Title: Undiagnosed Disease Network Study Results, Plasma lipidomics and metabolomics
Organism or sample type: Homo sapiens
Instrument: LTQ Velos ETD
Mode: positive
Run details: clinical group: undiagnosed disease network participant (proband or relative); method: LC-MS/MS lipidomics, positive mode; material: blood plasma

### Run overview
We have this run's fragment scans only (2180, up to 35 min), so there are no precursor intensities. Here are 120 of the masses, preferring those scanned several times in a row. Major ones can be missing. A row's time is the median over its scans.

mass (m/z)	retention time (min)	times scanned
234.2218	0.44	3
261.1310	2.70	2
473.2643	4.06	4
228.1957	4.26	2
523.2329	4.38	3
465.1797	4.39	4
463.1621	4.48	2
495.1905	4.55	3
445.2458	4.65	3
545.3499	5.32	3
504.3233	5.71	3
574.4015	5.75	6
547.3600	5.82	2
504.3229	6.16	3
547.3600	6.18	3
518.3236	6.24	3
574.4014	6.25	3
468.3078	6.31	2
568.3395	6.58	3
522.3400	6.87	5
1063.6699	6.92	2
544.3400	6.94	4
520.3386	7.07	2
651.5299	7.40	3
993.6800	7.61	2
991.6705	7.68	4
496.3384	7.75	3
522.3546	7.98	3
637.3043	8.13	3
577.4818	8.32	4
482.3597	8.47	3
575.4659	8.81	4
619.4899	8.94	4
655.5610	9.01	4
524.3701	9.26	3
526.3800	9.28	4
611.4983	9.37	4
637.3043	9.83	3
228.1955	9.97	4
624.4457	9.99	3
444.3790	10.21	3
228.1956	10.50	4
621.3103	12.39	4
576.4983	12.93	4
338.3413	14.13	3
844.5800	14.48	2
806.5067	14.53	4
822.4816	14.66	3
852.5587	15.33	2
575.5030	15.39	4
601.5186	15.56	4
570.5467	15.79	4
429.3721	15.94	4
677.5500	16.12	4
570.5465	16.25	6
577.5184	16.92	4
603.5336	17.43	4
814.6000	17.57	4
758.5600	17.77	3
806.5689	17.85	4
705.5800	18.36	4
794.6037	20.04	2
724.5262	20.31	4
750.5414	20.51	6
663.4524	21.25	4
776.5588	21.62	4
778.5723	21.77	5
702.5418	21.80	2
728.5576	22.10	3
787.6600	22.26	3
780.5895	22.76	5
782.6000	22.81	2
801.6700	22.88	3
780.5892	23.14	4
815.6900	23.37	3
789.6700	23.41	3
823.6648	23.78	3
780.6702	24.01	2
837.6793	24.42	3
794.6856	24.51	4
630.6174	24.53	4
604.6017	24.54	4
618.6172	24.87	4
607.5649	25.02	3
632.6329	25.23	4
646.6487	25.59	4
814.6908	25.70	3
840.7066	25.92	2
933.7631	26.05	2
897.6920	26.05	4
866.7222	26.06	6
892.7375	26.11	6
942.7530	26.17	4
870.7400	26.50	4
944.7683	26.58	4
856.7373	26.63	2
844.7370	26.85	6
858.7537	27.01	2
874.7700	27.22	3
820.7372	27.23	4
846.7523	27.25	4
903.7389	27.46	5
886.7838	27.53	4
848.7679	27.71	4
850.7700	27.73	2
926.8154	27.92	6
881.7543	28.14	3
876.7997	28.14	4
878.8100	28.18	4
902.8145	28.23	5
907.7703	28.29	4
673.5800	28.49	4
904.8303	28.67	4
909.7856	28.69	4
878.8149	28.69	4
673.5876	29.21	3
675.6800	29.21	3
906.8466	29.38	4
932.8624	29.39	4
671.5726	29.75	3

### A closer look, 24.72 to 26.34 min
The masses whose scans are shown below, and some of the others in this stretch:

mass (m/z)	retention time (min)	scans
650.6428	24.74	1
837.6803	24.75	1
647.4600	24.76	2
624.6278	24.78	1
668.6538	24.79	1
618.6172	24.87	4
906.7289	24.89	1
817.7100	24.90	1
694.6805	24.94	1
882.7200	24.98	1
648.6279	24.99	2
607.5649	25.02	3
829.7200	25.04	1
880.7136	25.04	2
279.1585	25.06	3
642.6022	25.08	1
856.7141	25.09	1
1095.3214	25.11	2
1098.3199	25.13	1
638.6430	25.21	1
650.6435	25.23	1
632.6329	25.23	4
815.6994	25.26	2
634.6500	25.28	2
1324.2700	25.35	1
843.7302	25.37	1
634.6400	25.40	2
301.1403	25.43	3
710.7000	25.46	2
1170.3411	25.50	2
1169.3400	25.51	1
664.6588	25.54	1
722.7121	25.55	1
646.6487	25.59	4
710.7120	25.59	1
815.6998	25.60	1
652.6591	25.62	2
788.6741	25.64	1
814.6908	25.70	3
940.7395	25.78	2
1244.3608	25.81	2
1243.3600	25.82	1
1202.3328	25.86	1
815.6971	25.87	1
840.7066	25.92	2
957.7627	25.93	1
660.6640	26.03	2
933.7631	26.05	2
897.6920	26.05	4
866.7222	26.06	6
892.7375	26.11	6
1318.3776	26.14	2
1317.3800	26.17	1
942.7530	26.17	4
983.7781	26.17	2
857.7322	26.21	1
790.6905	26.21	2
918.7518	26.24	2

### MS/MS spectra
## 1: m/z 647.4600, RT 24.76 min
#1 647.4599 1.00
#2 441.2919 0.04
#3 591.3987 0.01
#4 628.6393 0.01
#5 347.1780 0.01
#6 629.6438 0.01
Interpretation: Best ion formula, uncertain: C42H64O3P+. A better scan would help confirm this. (p = 0.59).
Peak assignments: 347.1780 C20H28O3P+; 647.4599 C42H64O3P+ (precursor)
Ranked candidates for C42H63O3P [M+H]+: 33% Irgafos 168, CC(C)(C)c1ccc(OP(Oc2ccc(C(C)(C)C)cc2C(C)(C)C)Oc2ccc(C(C)(C)C)cc2C(C)(C)C)c(C(C)(C)C)c1; 3% tris(2,4-dibutylphenyl) phosphite, CCCCc1ccc(OP(Oc2ccc(CCCC)cc2CCCC)Oc2ccc(CCCC)cc2CCCC)c(CCCC)c1; 3% tris(2,5-dibutylphenyl) phosphite, CCCCc1ccc(CCCC)c(OP(Oc2cc(CCCC)ccc2CCCC)Oc2cc(CCCC)ccc2CCCC)c1; 61% none of these

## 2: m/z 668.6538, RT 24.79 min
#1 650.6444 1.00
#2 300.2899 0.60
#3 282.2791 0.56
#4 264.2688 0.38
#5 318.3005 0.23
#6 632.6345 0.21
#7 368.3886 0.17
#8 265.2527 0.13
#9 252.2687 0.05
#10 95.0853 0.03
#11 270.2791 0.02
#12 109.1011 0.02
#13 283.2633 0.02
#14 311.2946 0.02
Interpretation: Probably Cer 42:0;O3, C42H85NO4, as [M+H]+. (p = 0.72).
Peak assignments: 252.2687 C17H34N+; 264.2688 C18H34N+; 265.2527 C18H33O+; 282.2791 C18H36NO+; 300.2899 C18H38NO2+; 318.3005 C18H40NO3+; 368.3886 C24H50NO+; 632.6345 C42H82NO2+; 650.6444 C42H84NO3+

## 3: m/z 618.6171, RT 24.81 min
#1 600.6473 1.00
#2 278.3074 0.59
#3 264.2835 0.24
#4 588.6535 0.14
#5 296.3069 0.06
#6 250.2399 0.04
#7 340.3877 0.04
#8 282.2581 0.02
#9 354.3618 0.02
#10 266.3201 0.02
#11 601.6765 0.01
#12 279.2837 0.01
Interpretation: Best ion formula, uncertain: C41H80NO2+. A better scan would help confirm this. Some main peaks are unassigned, so the spectrum may be mixed.

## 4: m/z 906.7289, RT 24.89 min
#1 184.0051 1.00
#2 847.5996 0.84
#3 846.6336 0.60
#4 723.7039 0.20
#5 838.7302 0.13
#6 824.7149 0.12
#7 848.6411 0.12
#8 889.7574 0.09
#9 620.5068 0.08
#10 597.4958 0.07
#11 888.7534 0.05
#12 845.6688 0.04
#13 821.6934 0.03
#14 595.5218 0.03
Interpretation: Best ion formula, uncertain: C54H101NO7P+. A better scan would help confirm this.

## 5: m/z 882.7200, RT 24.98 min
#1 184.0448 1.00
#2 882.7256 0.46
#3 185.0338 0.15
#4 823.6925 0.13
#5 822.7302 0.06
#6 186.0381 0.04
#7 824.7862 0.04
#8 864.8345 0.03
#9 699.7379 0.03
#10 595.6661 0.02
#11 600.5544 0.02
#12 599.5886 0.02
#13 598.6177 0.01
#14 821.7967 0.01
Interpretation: Best ion formula, uncertain: C52H99NO7P+. What was isolated is the M+2 isotope of that ion.

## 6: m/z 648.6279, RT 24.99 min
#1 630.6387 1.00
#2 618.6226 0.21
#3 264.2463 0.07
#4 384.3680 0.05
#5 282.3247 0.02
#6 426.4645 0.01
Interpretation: The ion is C42H82NO3+. A better scan would help confirm this. Some main peaks are unassigned, so the spectrum may be mixed.

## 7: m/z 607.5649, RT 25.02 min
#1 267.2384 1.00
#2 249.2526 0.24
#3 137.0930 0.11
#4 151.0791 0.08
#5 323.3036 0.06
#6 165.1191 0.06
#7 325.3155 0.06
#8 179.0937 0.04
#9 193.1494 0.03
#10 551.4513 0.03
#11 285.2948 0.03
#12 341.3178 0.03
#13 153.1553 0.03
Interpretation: The ion is C39H75O4+. A better scan would help confirm this.

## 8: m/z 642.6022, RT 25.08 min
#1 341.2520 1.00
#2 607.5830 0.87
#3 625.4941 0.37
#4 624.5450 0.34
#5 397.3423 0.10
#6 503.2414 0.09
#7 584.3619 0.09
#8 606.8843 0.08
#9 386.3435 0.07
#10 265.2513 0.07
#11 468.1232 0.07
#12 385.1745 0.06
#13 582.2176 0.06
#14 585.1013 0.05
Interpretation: Best ion formula, uncertain: C39H80NO5+. Some main peaks are unassigned, so the spectrum may be mixed.

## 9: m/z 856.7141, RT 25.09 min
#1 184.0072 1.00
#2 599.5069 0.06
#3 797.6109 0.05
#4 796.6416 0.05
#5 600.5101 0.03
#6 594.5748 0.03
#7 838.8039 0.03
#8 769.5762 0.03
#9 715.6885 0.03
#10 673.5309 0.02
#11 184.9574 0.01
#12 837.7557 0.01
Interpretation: Best ion formula, uncertain: C50H99NO7P+. A better scan would help confirm this. (p = 0.74)

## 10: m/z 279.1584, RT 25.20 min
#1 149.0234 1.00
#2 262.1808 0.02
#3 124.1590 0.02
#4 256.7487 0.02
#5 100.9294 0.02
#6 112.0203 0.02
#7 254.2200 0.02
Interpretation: Ion C16H23O4+, likely [M+H]+ of C16H22O4; structure open. (p = 0.83).
Peak assignments: 149.0234 C8H5O3+
Ranked candidates for C16H22O4 [M+H]+: 29% Dibutyl phthalate, CCCCOC(=O)c1ccccc1C(=O)OCCCC; 7% Diisobutyl phthalate, CC(C)COC(=O)c1ccccc1C(=O)OCC(C)C; 6% Octyl hydrogen phthalate, CCCCCCCCOC(=O)c1ccccc1C(=O)O; 5% MEHP, CCCCC(CC)COC(=O)c1ccccc1C(=O)O; 53% none of these

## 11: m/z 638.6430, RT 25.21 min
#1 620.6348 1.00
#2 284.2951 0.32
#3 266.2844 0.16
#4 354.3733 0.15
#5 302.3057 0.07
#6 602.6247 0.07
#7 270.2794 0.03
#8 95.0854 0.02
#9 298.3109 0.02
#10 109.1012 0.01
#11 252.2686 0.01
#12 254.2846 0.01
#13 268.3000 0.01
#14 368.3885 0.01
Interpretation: Probably Cer 41:0;O2, C41H83NO3, as [M+H]+. (p = 0.82).
Peak assignments: 266.2844 C18H36N+; 284.2951 C18H38NO+; 302.3057 C18H40NO2+; 354.3733 C23H48NO+; 602.6247 C41H80NO+; 620.6348 C41H82NO2+

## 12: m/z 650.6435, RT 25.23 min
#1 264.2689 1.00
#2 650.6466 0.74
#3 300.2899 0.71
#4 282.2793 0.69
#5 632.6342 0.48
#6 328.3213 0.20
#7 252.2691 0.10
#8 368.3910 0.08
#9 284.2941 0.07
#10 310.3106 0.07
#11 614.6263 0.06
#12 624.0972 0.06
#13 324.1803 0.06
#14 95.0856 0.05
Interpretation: Level 3: Cer 18:1;O2/24:0 | C42H83NO3 | [M+H]+.
Peak assignments: 95.0856 C7H11+; 252.2691 C17H34N+; 264.2689 C18H34N+; 282.2793 C18H36NO+; 284.2941 C18H38NO+; 300.2899 C18H38NO2+; 310.3106 C20H40NO+; 328.3213 C20H42NO2+; 632.6342 C42H82NO2+; 650.6466 C42H84NO3+ (precursor)

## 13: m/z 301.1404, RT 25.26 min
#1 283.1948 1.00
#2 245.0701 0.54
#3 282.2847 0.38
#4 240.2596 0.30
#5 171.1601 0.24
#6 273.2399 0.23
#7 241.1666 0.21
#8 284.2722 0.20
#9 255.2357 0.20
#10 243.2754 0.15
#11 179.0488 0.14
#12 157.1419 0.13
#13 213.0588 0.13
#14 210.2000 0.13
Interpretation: The ion is C16H22NaO4+. Another ion of the same compound would help confirm this. Some main peaks are unassigned, so the spectrum may be mixed.

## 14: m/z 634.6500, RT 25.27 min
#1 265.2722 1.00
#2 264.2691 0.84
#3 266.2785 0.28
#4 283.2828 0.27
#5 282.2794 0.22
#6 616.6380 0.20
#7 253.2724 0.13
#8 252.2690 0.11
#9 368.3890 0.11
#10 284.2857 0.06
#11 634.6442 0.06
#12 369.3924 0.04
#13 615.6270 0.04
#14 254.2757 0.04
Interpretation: Best ion formula, uncertain: C42H84NO2+. Some main peaks are unassigned, so the spectrum may be mixed.

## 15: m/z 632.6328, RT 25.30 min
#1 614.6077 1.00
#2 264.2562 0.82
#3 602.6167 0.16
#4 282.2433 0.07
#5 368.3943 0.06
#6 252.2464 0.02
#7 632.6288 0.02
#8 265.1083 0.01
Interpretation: Comes out with scan 12, and together they fit one molecule, C42H83NO3, as [M+H]+ there and [M+H-H2O]+ here. That would make the ion C42H82NO2+.

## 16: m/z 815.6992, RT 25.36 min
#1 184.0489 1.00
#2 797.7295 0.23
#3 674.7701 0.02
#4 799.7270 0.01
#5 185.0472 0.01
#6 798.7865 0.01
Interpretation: Probably SM 42:1;O2, C47H95N2O6P, as [M+H]+. (p = 0.71)

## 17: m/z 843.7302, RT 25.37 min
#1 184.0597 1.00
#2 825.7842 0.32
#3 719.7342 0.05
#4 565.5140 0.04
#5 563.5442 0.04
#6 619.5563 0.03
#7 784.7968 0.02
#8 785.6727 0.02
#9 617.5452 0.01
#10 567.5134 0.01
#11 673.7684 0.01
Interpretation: Best ion formula, uncertain: C49H100N2O6P+. A better scan would help confirm this.

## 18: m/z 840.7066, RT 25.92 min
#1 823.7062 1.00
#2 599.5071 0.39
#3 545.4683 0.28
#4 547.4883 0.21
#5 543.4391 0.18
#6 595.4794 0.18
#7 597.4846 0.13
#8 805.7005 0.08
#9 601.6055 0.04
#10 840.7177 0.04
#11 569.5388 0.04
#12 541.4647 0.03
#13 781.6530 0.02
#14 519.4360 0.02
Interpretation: The ion is C53H94NO6+. (p = 1.00). Likely class: Glycerolipids.
Peak assignments: 543.4391 C35H59O4+; 547.4883 C39H63O+; 595.4794 C35H65NO6+•; 823.7062 C53H93NO5+•

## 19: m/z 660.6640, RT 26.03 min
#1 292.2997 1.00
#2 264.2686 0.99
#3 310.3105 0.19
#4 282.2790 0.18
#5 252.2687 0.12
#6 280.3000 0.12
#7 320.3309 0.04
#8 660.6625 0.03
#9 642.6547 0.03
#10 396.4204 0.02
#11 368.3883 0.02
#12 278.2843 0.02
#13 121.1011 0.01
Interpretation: Fragments are those of a ceramide. Mass fits Cer 44:1;O2, C44H87NO3, as [M+H-H2O]+. Sum composition; the individual chains are not resolved.
Peak assignments: 252.2687 C17H34N+; 264.2686 C18H34N+; 280.3000 C19H38N+; 282.2790 C18H36NO+; 292.2997 C20H38N+; 310.3105 C20H40NO+; 660.6625 C44H86NO2+ (precursor)

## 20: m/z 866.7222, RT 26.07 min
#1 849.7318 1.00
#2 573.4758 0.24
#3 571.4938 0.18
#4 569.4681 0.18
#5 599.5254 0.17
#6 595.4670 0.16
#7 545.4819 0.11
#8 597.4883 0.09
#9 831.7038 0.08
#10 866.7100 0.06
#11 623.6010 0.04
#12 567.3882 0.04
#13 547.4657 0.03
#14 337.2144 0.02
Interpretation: The ion is C55H96NO6+.

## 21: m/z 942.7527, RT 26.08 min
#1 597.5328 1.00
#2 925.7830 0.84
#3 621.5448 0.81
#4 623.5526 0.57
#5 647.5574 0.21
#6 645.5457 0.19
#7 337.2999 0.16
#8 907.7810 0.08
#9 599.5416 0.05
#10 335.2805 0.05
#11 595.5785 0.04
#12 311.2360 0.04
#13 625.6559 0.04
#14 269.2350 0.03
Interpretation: Best ion formula, uncertain: C61H100NO6+. (p = 0.54).
Peak assignments: 621.5448 C39H73O5+; 645.5457 C41H73O5+

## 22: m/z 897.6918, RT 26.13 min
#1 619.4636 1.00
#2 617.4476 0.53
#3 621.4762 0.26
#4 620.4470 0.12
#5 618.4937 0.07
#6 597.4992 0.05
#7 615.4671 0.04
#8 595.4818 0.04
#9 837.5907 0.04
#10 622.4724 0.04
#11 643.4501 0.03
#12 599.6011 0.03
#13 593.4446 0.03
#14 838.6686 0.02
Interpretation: The ion is C57H94NaO6+. A better scan would help confirm this.

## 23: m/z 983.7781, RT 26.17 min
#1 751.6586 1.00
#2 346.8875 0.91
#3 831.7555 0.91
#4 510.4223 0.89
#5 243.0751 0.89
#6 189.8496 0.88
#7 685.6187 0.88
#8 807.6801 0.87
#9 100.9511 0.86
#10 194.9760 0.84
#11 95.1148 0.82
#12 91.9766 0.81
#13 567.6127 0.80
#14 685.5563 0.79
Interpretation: Best ion formula, uncertain: C63H103N2O6+. Another ion of the same compound would help confirm this.

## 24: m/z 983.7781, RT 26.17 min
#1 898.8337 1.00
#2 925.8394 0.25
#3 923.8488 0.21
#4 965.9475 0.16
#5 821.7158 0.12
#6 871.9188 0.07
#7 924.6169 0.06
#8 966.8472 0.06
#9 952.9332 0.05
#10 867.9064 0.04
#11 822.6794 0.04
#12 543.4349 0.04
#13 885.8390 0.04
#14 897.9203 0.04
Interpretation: Best ion formula, uncertain: C63H103N2O6+. Another ion of the same compound would help confirm this.

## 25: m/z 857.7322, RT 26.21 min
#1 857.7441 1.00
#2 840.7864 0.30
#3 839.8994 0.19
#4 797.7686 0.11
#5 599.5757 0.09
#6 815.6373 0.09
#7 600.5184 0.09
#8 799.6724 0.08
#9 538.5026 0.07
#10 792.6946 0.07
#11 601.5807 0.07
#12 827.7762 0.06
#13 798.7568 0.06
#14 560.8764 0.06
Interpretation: Best ion formula, uncertain: C53H97N2O6+. Another ion of the same compound would help confirm this.

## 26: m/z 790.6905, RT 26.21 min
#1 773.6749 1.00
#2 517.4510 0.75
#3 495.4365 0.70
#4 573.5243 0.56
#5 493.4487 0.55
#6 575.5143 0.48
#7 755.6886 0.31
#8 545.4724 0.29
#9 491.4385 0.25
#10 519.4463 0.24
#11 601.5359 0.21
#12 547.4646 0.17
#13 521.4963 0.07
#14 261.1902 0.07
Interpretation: The ion is C49H92NO6+. A better scan would help confirm this.

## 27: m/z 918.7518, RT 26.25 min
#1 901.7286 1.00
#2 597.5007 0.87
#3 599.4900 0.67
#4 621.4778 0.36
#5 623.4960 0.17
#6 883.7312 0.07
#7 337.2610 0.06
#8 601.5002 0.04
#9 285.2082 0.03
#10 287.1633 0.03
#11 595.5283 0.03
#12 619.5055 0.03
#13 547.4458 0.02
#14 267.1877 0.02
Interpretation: The ion is C59H100NO6+. (p = 0.90).
Peak assignments: 599.4900 C38H65NO4+•; 901.7286 C59H97O6+

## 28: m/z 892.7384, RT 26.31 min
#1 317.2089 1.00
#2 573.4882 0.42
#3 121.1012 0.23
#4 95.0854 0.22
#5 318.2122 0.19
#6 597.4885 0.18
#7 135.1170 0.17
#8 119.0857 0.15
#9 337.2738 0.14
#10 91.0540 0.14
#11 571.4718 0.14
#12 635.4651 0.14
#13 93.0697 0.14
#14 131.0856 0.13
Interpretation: The ion is C57H98NO6+. (p = 0.91).
Peak assignments: 91.0540 C7H7+; 93.0697 C7H9+; 95.0854 C7H11+; 119.0857 C9H11+; 121.1012 C9H13+; 131.0856 C10H11+; 135.1170 C10H15+; 337.2738 C21H37O3+; 571.4718 C37H63O4+; 573.4882 C37H65O4+; 597.4885 C39H65O4+; 635.4651 C41H63O5+

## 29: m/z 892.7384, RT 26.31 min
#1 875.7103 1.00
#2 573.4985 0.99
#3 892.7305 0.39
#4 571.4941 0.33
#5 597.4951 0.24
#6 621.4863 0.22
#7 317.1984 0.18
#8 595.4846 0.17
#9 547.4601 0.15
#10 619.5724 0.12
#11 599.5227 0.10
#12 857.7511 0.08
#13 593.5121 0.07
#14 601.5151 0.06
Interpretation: Best ion formula, uncertain: C57H98NO6+. (p = 0.84).
Peak assignments: 317.1984 C19H27NO3+•; 547.4601 C34H61NO4+•; 571.4941 C34H67O6+; 593.5121 C37H69O5+; 599.5227 C36H71O6+; 621.4863 C41H65O4+; 875.7103 C57H95O6+; 892.7305 C57H98NO6+ (precursor)

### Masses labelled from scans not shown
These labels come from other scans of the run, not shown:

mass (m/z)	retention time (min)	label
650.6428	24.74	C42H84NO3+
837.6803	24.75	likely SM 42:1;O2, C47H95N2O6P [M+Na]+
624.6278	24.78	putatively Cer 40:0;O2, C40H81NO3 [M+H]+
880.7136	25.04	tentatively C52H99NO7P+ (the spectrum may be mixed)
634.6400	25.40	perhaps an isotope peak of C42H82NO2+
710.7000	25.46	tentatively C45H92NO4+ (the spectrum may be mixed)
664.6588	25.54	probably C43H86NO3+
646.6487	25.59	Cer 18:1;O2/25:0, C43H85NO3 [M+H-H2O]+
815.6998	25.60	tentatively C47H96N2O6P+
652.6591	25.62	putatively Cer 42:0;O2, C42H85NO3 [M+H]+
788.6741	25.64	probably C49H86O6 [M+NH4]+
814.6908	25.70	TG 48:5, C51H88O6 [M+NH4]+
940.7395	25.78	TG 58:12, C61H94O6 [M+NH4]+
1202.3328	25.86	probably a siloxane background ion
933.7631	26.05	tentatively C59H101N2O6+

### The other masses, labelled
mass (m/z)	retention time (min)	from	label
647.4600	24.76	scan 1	tentatively C42H64O3P+
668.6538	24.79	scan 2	likely Cer 42:0;O3, C42H85NO4 [M+H]+
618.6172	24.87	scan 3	tentatively C41H80NO2+ (the spectrum may be mixed)
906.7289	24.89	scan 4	tentatively C54H101NO7P+
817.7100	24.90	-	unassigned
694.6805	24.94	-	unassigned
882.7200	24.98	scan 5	perhaps an isotope peak of C52H99NO7P+
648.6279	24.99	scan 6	probably C42H82NO3+ (the spectrum may be mixed)
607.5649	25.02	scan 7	probably C39H75O4+
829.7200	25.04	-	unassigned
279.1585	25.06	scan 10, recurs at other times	probably C16H22O4 [M+H]+ (perhaps background, or a peak's tail)
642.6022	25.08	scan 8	tentatively C39H80NO5+ (the spectrum may be mixed)
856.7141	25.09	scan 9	tentatively C50H99NO7P+
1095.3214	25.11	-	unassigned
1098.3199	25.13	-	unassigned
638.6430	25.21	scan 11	likely Cer 41:0;O2, C41H83NO3 [M+H]+
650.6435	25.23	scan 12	Cer 18:1;O2/24:0, C42H83NO3 [M+H]+
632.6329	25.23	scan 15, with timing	probably [M+H-H2O]+ of the molecule that gives 650.6435 (Cer 18:1;O2/24:0)
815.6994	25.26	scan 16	likely SM 42:1;O2, C47H95N2O6P [M+H]+
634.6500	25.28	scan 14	tentatively C42H84NO2+ (the spectrum may be mixed)
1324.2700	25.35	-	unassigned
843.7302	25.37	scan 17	tentatively C49H100N2O6P+
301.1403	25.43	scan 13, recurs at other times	probably C16H22NaO4+ (the spectrum may be mixed) (perhaps background, or a peak's tail)
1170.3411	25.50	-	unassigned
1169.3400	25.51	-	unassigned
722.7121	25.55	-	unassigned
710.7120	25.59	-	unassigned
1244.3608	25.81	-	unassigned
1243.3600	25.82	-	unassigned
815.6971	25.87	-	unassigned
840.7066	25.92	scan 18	C53H94NO6+
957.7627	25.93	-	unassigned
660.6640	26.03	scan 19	Cer 44:1;O2, C44H87NO3 [M+H-H2O]+
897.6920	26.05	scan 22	probably C57H94NaO6+
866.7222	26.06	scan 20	probably C55H96NO6+
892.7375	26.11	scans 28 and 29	C57H98NO6+
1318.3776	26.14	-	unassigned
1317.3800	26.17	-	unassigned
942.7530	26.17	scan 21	tentatively C61H100NO6+
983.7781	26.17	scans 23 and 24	tentatively C63H103N2O6+
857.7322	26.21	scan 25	tentatively C53H97N2O6+
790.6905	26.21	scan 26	probably C49H92NO6+
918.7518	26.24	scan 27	C59H100NO6+

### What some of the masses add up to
- At 25.23 min, 2 masses probably come from one molecule, Cer 18:1;O2/24:0 (C42H83NO3): 650.6435 [M+H]+ and 632.6329 [M+H-H2O]+.